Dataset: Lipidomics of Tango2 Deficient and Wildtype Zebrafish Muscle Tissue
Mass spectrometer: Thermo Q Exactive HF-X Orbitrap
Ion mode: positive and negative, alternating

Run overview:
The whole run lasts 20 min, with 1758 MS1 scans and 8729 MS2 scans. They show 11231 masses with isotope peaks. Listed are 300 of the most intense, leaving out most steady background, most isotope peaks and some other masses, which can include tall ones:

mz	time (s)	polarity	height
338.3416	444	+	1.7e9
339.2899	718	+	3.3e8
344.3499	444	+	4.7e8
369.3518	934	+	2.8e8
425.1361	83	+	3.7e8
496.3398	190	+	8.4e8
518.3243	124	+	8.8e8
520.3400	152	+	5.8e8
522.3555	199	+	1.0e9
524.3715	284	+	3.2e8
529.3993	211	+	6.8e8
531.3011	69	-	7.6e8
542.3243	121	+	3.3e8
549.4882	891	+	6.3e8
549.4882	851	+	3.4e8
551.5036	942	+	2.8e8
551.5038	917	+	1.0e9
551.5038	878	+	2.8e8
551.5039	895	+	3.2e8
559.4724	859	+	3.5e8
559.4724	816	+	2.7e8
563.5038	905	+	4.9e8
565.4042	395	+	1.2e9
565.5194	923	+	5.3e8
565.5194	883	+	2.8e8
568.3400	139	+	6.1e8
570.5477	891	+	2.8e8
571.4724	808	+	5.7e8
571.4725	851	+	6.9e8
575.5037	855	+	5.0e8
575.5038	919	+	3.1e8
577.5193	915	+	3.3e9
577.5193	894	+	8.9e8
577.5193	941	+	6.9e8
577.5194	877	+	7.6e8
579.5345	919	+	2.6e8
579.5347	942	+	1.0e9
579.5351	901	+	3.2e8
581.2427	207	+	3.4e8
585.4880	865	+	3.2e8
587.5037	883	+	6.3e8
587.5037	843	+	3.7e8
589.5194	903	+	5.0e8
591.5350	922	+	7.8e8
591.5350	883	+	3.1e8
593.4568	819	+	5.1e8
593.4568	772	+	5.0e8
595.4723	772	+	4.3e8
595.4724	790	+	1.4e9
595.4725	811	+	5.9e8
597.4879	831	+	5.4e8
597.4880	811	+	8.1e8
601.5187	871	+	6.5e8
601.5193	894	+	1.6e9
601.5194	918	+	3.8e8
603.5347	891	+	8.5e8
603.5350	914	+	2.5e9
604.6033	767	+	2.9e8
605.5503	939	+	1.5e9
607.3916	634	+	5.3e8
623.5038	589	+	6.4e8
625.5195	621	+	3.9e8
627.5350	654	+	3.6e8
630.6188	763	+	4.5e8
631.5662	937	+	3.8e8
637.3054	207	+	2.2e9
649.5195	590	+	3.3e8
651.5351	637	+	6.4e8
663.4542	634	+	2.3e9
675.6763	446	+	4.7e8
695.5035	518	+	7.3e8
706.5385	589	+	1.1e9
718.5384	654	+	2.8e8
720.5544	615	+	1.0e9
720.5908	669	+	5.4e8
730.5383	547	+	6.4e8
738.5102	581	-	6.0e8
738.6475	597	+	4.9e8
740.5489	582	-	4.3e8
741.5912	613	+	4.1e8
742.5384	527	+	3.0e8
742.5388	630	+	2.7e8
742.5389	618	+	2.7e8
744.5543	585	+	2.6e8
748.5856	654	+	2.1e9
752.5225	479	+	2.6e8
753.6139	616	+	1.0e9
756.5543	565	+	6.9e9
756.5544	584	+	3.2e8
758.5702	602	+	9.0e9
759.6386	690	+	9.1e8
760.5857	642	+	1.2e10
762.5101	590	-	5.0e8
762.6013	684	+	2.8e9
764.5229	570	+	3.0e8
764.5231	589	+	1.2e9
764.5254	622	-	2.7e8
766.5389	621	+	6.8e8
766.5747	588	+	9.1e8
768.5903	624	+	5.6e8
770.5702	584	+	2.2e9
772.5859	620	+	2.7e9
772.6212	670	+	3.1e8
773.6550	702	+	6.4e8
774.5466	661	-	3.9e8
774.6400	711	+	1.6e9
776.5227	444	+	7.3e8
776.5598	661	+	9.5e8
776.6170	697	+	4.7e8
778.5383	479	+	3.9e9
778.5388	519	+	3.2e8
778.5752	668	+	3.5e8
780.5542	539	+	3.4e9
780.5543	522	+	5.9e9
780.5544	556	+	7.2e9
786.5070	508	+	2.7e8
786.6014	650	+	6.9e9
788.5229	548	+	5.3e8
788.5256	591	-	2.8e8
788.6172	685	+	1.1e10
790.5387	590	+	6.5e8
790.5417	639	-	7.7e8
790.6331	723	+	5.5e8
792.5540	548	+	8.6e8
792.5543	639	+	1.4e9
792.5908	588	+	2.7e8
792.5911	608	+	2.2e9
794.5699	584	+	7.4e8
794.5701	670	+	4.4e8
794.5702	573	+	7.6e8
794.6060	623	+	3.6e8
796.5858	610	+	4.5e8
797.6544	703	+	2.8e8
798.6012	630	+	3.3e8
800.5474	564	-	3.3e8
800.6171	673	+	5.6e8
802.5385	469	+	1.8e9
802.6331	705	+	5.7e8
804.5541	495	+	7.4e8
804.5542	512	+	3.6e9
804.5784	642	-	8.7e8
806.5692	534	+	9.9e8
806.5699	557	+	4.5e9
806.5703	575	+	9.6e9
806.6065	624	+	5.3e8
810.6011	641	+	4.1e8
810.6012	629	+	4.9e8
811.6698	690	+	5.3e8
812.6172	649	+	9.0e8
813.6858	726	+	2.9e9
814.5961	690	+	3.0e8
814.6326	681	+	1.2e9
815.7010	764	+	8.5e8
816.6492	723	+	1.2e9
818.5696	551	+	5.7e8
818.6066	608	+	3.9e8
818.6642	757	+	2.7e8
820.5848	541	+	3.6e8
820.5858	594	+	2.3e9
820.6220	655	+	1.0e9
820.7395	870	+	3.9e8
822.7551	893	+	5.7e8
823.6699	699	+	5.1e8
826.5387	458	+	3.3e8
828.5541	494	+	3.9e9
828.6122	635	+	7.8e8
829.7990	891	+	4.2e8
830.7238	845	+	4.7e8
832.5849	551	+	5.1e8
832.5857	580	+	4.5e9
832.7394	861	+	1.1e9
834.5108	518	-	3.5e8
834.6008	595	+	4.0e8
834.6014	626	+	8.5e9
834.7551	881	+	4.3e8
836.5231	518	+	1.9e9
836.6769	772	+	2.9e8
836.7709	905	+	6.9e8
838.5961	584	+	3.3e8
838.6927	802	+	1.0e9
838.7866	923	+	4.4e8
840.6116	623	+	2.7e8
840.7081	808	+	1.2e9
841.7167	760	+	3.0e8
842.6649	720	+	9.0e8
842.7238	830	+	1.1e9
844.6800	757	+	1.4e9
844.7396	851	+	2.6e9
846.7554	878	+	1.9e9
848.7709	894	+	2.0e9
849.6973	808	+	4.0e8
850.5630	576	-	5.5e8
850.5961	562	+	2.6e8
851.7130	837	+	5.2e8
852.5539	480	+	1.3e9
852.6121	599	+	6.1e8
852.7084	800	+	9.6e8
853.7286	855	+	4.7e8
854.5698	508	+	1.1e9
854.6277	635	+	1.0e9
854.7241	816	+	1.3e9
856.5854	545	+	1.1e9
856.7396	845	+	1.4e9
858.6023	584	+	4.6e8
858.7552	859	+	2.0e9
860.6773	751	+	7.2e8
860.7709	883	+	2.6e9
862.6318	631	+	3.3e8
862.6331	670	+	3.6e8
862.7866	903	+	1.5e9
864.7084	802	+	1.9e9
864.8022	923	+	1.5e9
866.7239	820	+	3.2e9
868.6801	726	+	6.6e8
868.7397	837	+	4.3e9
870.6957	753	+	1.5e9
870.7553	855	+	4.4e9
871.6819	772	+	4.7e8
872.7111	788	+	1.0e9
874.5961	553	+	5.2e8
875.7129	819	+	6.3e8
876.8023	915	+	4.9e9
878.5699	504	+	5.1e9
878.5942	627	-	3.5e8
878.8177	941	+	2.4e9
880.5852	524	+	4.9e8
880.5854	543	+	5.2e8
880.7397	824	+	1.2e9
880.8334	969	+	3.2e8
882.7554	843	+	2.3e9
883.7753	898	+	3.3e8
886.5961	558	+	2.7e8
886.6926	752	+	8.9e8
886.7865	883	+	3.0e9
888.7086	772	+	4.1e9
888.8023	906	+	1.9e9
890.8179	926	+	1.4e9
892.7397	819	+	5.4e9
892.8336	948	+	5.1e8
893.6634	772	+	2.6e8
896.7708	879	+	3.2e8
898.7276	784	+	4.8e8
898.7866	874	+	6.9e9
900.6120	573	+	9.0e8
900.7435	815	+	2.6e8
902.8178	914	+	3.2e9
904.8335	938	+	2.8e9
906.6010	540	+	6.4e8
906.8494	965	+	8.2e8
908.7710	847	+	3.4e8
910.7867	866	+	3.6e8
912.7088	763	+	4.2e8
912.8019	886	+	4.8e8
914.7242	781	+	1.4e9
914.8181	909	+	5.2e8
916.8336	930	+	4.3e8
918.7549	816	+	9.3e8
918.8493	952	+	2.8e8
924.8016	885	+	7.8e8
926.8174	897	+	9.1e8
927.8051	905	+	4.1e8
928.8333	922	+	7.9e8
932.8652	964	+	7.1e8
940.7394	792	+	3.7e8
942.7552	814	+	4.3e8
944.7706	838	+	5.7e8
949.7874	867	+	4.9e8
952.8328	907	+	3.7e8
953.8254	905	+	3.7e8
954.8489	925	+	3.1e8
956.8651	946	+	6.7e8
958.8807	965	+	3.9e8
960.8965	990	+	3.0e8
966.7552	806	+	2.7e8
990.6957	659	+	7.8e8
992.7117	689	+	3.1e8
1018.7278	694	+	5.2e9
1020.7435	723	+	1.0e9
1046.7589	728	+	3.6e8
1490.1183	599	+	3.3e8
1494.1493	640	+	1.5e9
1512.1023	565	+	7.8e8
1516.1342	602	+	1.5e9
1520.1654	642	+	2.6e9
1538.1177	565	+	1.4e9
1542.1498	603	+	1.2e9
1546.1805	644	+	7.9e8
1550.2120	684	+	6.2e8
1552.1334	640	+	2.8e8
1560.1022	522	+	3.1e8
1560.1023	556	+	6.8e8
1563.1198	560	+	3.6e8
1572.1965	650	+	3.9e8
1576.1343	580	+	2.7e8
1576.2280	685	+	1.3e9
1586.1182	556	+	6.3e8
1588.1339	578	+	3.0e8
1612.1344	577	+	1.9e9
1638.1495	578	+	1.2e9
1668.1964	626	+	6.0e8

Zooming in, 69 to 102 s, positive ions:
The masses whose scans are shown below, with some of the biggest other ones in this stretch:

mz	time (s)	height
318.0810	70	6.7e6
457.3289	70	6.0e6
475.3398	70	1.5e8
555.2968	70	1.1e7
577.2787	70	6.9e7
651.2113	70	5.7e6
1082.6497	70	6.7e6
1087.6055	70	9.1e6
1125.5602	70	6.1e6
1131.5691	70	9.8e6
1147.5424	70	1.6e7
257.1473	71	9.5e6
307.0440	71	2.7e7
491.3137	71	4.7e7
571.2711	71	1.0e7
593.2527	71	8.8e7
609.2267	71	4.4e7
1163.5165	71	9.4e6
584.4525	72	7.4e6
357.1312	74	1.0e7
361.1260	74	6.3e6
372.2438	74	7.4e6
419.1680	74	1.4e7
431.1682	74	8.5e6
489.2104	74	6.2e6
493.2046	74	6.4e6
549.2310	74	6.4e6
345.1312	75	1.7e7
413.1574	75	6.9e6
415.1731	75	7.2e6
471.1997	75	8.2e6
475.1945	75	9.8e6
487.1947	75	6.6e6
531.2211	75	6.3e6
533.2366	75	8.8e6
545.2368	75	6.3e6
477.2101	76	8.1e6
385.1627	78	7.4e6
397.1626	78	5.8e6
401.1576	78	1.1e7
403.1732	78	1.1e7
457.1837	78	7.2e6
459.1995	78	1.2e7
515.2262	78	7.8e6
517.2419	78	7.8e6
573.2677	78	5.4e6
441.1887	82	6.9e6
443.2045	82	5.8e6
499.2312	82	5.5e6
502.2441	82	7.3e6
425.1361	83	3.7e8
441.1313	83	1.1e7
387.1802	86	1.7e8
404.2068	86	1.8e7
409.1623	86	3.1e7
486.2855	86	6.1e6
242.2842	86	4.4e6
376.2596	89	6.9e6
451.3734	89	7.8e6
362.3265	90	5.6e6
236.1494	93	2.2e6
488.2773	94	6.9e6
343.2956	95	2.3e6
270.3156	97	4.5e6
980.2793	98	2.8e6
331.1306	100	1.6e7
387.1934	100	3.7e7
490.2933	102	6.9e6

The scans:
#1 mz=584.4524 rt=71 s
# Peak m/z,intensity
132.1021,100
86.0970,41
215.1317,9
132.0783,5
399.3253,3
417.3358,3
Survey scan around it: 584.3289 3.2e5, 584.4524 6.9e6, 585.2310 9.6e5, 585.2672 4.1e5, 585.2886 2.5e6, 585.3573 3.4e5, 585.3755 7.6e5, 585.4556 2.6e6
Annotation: Candidate ion formulas, none certain: C33H62NO7+, score 0.86. If C33H62NO7+: peaks explained: 132.1021 C6H14NO2+, 86.0970 C5H12N+. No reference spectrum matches.

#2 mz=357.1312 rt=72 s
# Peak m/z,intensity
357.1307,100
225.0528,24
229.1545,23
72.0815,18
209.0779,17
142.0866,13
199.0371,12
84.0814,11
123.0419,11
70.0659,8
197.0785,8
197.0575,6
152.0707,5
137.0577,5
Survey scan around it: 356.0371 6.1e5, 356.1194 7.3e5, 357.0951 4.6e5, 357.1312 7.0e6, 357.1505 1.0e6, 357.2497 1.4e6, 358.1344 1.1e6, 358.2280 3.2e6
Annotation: Fragments with one fitting formula: 142.0866 C7H12NO2+, 84.0814 C5H10N+, 72.0815 C4H10N+, 70.0659 C4H8N+. Possible markers: 84.0814 (lysine or pipecolate immonium), 70.0659 (proline immonium). No confident formula. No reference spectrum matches.

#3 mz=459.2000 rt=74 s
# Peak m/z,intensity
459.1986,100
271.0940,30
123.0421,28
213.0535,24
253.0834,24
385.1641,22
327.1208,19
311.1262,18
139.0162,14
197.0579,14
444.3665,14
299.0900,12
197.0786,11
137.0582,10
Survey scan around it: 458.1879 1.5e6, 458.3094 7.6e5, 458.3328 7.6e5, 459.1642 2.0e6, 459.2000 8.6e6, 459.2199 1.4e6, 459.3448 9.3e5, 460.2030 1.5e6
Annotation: No confident formula. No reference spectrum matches.

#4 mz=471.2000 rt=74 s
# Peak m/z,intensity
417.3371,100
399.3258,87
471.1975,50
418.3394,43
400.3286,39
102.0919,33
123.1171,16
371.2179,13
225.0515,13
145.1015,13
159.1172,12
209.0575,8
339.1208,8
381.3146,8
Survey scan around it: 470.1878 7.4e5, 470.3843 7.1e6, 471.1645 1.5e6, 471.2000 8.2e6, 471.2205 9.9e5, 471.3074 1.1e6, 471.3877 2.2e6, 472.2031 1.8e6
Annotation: Fragments with one fitting formula: 159.1172 C12H15+, 145.1015 C11H13+, 123.1171 C9H15+, 102.0919 C5H12NO+. No confident formula. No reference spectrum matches.

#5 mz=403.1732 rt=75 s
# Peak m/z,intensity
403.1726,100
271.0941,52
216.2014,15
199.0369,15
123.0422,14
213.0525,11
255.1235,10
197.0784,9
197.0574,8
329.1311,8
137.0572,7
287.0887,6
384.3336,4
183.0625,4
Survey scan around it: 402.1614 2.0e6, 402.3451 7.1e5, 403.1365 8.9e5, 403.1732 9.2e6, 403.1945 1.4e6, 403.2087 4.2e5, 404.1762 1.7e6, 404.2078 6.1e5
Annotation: No confident formula. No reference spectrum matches.

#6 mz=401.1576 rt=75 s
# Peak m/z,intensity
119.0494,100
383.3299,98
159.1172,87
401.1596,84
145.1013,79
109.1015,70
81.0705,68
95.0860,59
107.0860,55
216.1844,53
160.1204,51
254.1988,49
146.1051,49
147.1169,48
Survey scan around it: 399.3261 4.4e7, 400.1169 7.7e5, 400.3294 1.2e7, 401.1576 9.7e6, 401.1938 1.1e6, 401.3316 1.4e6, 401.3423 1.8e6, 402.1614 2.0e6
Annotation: Ion formula probably C20H26NaO7+. This scan alone may not settle the call. (p = 0.82).
Fragment ions: 81.0705 C6H9+ | 95.0860 C7H11+ | 107.0860 C8H11+ | 109.1015 C8H13+ | 119.0494 C8H7O+ | 145.1013 C11H13+ | 147.1169 C11H15+ | 159.1172 C12H15+ | 401.1596 C20H26NaO7+ precursor

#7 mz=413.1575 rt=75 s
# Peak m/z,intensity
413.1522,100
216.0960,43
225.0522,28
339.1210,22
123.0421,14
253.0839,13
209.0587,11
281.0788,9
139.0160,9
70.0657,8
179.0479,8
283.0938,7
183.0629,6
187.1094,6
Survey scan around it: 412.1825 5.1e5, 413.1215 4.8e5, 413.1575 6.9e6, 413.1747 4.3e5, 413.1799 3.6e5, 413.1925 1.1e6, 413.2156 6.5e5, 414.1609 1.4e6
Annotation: Fragments with one fitting formula: 70.0657 C4H8N+. Possible markers: 70.0657 (proline immonium). No confident formula. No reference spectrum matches.

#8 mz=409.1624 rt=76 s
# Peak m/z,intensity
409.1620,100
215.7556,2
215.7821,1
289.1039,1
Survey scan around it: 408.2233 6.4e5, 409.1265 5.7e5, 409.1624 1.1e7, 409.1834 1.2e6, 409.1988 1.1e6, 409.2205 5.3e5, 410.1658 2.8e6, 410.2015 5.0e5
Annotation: Ion formula probably C22H26NaO6+. This scan alone may not settle the call.

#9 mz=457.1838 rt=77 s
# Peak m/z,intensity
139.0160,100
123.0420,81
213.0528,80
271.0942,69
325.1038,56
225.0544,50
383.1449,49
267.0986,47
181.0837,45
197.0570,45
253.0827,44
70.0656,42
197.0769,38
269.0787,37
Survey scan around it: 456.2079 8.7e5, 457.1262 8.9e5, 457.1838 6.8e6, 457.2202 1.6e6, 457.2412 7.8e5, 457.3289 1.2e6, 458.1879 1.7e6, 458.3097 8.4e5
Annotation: Fragments with one fitting formula: 70.0656 C4H8N+. Possible markers: 70.0656 (proline immonium). No confident formula. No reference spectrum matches.

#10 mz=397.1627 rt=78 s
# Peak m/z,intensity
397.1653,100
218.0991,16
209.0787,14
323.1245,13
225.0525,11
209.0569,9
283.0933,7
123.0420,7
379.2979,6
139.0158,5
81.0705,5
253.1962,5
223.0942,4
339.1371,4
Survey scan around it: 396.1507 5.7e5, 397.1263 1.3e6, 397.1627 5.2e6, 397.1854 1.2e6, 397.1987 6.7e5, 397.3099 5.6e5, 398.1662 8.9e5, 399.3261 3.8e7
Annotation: Fragments with one fitting formula: 81.0705 C6H9+. No confident formula. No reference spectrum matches.

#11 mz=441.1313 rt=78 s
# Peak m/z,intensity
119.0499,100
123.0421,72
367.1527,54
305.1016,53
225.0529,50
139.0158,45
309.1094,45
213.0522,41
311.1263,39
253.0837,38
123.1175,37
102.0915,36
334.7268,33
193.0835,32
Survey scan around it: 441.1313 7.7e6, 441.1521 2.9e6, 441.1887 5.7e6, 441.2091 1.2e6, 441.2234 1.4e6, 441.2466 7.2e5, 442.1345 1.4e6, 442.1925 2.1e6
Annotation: Fragments with one fitting formula: 123.1175 C9H15+, 102.0915 C5H12NO+. No confident formula. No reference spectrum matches. The spectrum may be mixed.

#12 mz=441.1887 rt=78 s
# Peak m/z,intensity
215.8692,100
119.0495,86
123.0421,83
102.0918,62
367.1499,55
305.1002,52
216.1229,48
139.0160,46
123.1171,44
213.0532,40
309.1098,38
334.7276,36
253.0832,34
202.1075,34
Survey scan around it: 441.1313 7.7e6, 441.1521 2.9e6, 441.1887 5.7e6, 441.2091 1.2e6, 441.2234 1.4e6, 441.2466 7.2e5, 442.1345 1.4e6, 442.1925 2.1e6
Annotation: Fragments with one fitting formula: 123.1171 C9H15+, 102.0918 C5H12NO+. No confident formula. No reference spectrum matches. The spectrum may be mixed.

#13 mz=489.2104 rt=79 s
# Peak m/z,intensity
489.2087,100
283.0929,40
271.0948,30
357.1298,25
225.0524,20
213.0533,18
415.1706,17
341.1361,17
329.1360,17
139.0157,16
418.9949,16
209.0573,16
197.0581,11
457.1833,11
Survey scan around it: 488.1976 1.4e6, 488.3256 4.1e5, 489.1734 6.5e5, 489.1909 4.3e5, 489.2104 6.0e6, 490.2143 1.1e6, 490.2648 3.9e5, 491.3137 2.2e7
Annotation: No confident formula. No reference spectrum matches.

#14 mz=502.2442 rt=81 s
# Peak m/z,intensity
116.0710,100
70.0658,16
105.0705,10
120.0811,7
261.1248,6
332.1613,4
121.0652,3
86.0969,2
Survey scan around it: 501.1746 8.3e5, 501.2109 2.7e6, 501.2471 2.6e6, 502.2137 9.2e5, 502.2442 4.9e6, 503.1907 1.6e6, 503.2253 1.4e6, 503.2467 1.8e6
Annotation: Fragments with one fitting formula: 120.0811 C8H10N+, 116.0710 C5H10NO2+, 105.0705 C8H9+, 70.0658 C4H8N+. Possible markers: 70.0658 (proline immonium). No confident formula. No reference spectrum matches.

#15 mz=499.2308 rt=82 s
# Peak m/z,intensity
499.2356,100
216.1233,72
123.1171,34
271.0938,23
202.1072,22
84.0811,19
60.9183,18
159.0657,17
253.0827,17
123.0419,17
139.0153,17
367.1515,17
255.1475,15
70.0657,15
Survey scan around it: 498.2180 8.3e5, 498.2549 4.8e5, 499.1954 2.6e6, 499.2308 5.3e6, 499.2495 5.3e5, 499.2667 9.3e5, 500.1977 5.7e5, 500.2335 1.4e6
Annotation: Fragments with one fitting formula: 123.1171 C9H15+, 84.0811 C5H10N+, 70.0657 C4H8N+. Possible markers: 84.0811 (lysine or pipecolate immonium), 70.0657 (proline immonium). No confident formula. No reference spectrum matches.

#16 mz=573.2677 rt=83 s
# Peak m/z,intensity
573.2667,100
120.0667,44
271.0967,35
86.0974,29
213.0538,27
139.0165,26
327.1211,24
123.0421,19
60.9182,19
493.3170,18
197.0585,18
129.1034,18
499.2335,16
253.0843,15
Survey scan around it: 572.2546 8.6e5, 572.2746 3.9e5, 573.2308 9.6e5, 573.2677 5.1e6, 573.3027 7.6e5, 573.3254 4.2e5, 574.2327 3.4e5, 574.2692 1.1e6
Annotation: Fragments with one fitting formula: 129.1034 C6H13N2O+, 120.0667 C4H10NO3+, 86.0974 C5H12N+. Possible markers: 86.0974 (leucine or isoleucine immonium). No confident formula. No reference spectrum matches.

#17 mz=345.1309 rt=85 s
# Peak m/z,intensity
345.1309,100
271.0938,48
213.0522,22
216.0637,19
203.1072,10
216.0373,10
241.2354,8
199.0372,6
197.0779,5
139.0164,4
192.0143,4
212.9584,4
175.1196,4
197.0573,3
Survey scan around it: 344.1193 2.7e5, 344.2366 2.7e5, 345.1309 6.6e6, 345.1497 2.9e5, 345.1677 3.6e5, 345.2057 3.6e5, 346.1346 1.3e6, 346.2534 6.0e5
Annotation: Ion formula probably C17H22NaO6+.

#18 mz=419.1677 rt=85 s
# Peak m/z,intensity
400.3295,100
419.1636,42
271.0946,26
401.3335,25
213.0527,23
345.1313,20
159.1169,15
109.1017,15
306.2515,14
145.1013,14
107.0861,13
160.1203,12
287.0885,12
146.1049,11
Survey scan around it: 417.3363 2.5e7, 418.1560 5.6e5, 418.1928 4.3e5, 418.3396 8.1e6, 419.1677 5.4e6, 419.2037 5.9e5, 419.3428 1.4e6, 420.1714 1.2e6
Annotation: Ion formula probably C20H28NaO8+. This ion alone may not settle the call.

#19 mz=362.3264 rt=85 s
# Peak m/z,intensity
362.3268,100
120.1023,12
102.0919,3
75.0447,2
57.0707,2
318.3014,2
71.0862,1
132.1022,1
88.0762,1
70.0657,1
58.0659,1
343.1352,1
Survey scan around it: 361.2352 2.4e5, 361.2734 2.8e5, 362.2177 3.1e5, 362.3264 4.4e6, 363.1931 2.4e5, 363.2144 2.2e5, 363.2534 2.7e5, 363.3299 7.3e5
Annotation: Ion formula C20H44NO4+; adduct and structure open. (p = 1.00). Class: Organonitrogen compounds.
Fragment ions: 57.0707 C4H9+ | 58.0659 C3H8N+ | 70.0657 C4H8N+ | 71.0862 C5H11+ | 75.0447 C3H7O2+ | 88.0762 C4H10NO+ | 102.0919 C5H12NO+ | 120.1023 C5H14NO2+ | 132.1022 C6H14NO2+ | 318.3014 C18H40NO3+ | 362.3268 C20H44NO4+ precursor

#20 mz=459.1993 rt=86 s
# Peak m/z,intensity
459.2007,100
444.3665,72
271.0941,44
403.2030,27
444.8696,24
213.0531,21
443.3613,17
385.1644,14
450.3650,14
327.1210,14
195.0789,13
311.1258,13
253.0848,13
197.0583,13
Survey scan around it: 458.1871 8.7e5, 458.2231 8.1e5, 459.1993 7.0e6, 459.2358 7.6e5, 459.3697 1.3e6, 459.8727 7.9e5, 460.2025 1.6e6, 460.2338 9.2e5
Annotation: No confident formula. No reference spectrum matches.

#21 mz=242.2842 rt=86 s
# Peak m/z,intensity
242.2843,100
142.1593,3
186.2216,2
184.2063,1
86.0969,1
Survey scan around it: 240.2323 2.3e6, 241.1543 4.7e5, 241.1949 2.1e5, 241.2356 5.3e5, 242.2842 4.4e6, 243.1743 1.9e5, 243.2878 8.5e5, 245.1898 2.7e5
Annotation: [M]+ of C16H36N; best candidate, uncertain: Tetrabutylammonium, CCCC[N+](CCCC)(CCCC)CCCC. (p = 0.63). Class: Organonitrogen compounds.
Ranked candidates for C16H36N [M]+: Tetrabutylammonium, CCCC[N+](CCCC)(CCCC)CCCC, p=0.63 | something else, p=0.37
Fragment ions: 86.0969 C5H12N+ | 142.1593 C9H20N+ | 184.2063 C12H26N+ | 186.2216 C12H28N+ | 242.2843 C16H36N+ precursor

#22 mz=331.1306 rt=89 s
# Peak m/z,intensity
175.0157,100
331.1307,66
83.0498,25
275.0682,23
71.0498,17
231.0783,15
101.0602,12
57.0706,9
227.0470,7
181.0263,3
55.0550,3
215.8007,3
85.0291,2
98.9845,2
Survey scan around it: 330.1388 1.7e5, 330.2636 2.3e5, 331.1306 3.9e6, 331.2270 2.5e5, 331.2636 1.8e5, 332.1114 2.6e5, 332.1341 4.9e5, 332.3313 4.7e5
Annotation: Losses from the precursor: C4H8 to 275.0682. Candidate ion formulas, none certain: C15H24O6P+, score 0.78. Top candidate: [M+H]+ of C15H23O6P. If C15H24O6P+: peaks explained: 275.0682 C11H16O6P+, 231.0783 C10H16O4P+, 227.0470 C10H12O4P+, 175.0157 C6H8O4P+, 101.0602 C5H9O2+, 83.0498 C5H7O+, 71.0498 C4H7O+, 57.0706 C4H9+. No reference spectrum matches.

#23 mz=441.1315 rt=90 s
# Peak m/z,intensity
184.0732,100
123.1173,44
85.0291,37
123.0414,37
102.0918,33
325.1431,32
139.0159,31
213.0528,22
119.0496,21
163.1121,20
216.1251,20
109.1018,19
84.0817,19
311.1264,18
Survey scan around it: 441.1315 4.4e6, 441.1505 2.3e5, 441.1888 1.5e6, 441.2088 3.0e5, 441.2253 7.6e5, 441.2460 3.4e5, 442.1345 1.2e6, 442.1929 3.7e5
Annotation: Fragments with one fitting formula: 163.1121 C11H15O+, 123.1173 C9H15+, 109.1018 C8H13+, 102.0918 C5H12NO+, 85.0291 C4H5O2+, 84.0817 C5H10N+. Possible markers: 84.0817 (lysine or pipecolate immonium). No confident formula. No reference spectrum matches.

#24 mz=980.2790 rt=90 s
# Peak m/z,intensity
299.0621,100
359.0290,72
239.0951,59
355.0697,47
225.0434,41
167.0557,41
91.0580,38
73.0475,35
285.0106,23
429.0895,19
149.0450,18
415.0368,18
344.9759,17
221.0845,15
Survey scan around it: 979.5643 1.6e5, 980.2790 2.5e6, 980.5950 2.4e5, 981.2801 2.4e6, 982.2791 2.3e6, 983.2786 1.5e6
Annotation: Fragments with one fitting formula: 149.0450 C5H9O5+. No confident formula. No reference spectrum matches.

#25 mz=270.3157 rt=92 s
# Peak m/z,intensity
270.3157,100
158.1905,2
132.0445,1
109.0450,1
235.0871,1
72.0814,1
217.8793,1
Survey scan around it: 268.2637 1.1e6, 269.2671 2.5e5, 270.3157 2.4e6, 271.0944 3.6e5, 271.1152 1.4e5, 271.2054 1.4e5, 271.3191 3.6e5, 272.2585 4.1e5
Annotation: Ion formula C18H40N+; adduct and structure open. (p = 0.97). Class: Organonitrogen compounds.
Fragment ions: 72.0814 C4H10N+ | 158.1905 C10H24N+ | 270.3157 C18H40N+ precursor

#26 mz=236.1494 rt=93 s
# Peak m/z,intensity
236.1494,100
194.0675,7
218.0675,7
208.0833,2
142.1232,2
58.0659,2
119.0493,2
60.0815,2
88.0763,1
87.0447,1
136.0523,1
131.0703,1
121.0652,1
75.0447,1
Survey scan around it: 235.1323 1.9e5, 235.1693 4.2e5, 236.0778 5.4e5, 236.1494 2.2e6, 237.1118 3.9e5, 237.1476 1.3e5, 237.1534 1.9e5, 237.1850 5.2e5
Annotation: Ion formula probably C10H22NO5+. This spectrum alone may not be enough to confirm it.

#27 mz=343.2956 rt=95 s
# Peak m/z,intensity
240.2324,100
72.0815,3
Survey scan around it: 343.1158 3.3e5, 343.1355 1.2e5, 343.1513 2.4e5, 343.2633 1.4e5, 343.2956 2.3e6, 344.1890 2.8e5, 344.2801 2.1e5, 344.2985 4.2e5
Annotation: Ion formula C19H39N2O3+; adduct and structure open. (p = 1.00). Class: Carboxylic acids and derivatives.
Fragment ions: 240.2324 C15H30NO+

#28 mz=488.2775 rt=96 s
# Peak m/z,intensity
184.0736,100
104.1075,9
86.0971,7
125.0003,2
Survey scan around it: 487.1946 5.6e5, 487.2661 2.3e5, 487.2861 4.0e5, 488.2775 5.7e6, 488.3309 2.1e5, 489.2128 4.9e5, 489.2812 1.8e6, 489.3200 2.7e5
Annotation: Fragments are those of a lysophosphatidylcholine. Mass fits LPC 16:4, C24H42NO7P, as [M+H]+. The chain is known only by its carbons and double bonds.
Fragment ions: 86.0971 C5H12N+ | 104.1075 C5H14NO+ | 184.0736 C5H15NO4P+

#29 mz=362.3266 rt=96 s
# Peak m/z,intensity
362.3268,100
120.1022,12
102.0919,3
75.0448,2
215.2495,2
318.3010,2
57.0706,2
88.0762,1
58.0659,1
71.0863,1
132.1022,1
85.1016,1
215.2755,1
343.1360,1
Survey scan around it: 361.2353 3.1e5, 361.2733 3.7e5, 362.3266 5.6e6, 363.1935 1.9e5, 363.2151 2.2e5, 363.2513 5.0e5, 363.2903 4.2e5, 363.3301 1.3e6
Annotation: Ion formula C20H44NO4+; adduct and structure open. (p = 1.00). Class: Organonitrogen compounds.
Fragment ions: 57.0706 C4H9+ | 58.0659 C3H8N+ | 71.0863 C5H11+ | 75.0448 C3H7O2+ | 85.1016 C6H13+ | 88.0762 C4H10NO+ | 102.0919 C5H12NO+ | 120.1022 C5H14NO2+ | 132.1022 C6H14NO2+ | 318.3010 C18H40NO3+ | 362.3268 C20H44NO4+ precursor

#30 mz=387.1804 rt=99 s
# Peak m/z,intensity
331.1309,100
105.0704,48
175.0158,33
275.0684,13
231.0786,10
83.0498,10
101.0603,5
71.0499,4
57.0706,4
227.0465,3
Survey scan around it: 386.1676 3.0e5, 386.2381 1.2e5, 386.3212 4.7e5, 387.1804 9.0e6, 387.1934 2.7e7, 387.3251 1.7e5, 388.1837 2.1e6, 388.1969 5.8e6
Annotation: This mass peaks at the same time as that of scan 8, and together they fit one molecule, C22H26O6, as [M+Na]+ there and [M+H]+ here. The ion is then C22H27O6+.

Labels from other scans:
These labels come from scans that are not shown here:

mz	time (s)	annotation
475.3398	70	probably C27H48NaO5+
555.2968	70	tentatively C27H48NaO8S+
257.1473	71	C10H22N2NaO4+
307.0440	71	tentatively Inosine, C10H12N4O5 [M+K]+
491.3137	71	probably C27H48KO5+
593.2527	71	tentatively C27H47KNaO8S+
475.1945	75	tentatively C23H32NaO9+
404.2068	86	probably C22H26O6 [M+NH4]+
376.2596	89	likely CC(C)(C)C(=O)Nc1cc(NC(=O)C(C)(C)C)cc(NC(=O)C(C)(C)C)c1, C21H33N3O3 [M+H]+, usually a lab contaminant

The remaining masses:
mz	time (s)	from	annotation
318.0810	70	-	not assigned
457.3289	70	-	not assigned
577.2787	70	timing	probably [M+2Na-H]+ of the molecule that gives 555.2968 (tentatively C27H48O8S)
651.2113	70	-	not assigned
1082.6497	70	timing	probably [2M+NH4]+ of the molecule that gives 555.2968 (tentatively C27H48O8S)
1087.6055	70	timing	probably [2M+Na]+ of the molecule that gives 555.2968 (tentatively C27H48O8S)
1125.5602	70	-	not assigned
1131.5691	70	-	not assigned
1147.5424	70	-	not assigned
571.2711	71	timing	probably [M+K]+ of the molecule that gives 555.2968 (tentatively C27H48O8S)
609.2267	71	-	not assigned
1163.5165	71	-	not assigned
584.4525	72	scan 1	not assigned
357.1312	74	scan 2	not assigned
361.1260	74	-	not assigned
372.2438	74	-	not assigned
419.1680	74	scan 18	tentatively C20H28NaO8+
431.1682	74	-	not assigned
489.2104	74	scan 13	not assigned
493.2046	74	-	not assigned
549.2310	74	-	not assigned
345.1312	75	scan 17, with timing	C17H22NaO6+, probably an in-source fragment of the molecule that gives 419.1680 (tentatively C20H28NaO8+)
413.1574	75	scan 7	not assigned
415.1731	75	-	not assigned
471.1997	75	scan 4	not assigned
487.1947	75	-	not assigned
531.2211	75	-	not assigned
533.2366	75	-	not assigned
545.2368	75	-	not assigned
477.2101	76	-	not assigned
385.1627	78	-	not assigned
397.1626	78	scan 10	not assigned
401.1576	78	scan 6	tentatively C20H26NaO7+
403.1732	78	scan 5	not assigned
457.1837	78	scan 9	not assigned
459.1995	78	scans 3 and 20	not assigned
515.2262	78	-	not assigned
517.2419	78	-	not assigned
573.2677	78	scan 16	not assigned
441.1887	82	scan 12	not assigned
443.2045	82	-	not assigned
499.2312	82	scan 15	not assigned
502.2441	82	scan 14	not assigned
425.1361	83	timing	probably [M+K]+ of the molecule that gives 404.2068 (C22H26O6)
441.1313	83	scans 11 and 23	not assigned
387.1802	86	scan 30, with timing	probably [M+H]+ of the molecule that gives 404.2068 (C22H26O6)
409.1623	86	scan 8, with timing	probably [M+Na]+ of the molecule that gives 404.2068 (C22H26O6)
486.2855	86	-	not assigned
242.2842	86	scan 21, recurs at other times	tentatively Tetrabutylammonium, C16H36N [M]+, usually a lab contaminant (perhaps background, or a peak's tail)
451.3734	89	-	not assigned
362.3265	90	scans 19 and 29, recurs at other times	C20H44NO4+ (perhaps background, or a peak's tail)
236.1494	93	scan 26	tentatively C10H22NO5+
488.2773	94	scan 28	LPC 16:4, C24H42NO7P [M+H]+
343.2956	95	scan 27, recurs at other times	C19H39N2O3+ (perhaps background, or a peak's tail)
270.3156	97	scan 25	C18H40N+
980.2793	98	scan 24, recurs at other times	not assigned (perhaps background, or a peak's tail)
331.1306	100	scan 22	not assigned
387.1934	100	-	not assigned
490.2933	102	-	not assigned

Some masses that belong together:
- At 70 s, 5 masses probably come from one molecule, C27H48O8S: 555.2968 [M+Na]+, 571.2711 [M+K]+, 577.2787 [M+2Na-H]+, 1087.6055 [2M+Na]+ and 1082.6497 [2M+NH4]+.
- At 86 s, 4 masses probably come from one molecule, C22H26O6: 404.2068 [M+NH4]+, 387.1802 [M+H]+, 409.1623 [M+Na]+ and 425.1361 [M+K]+.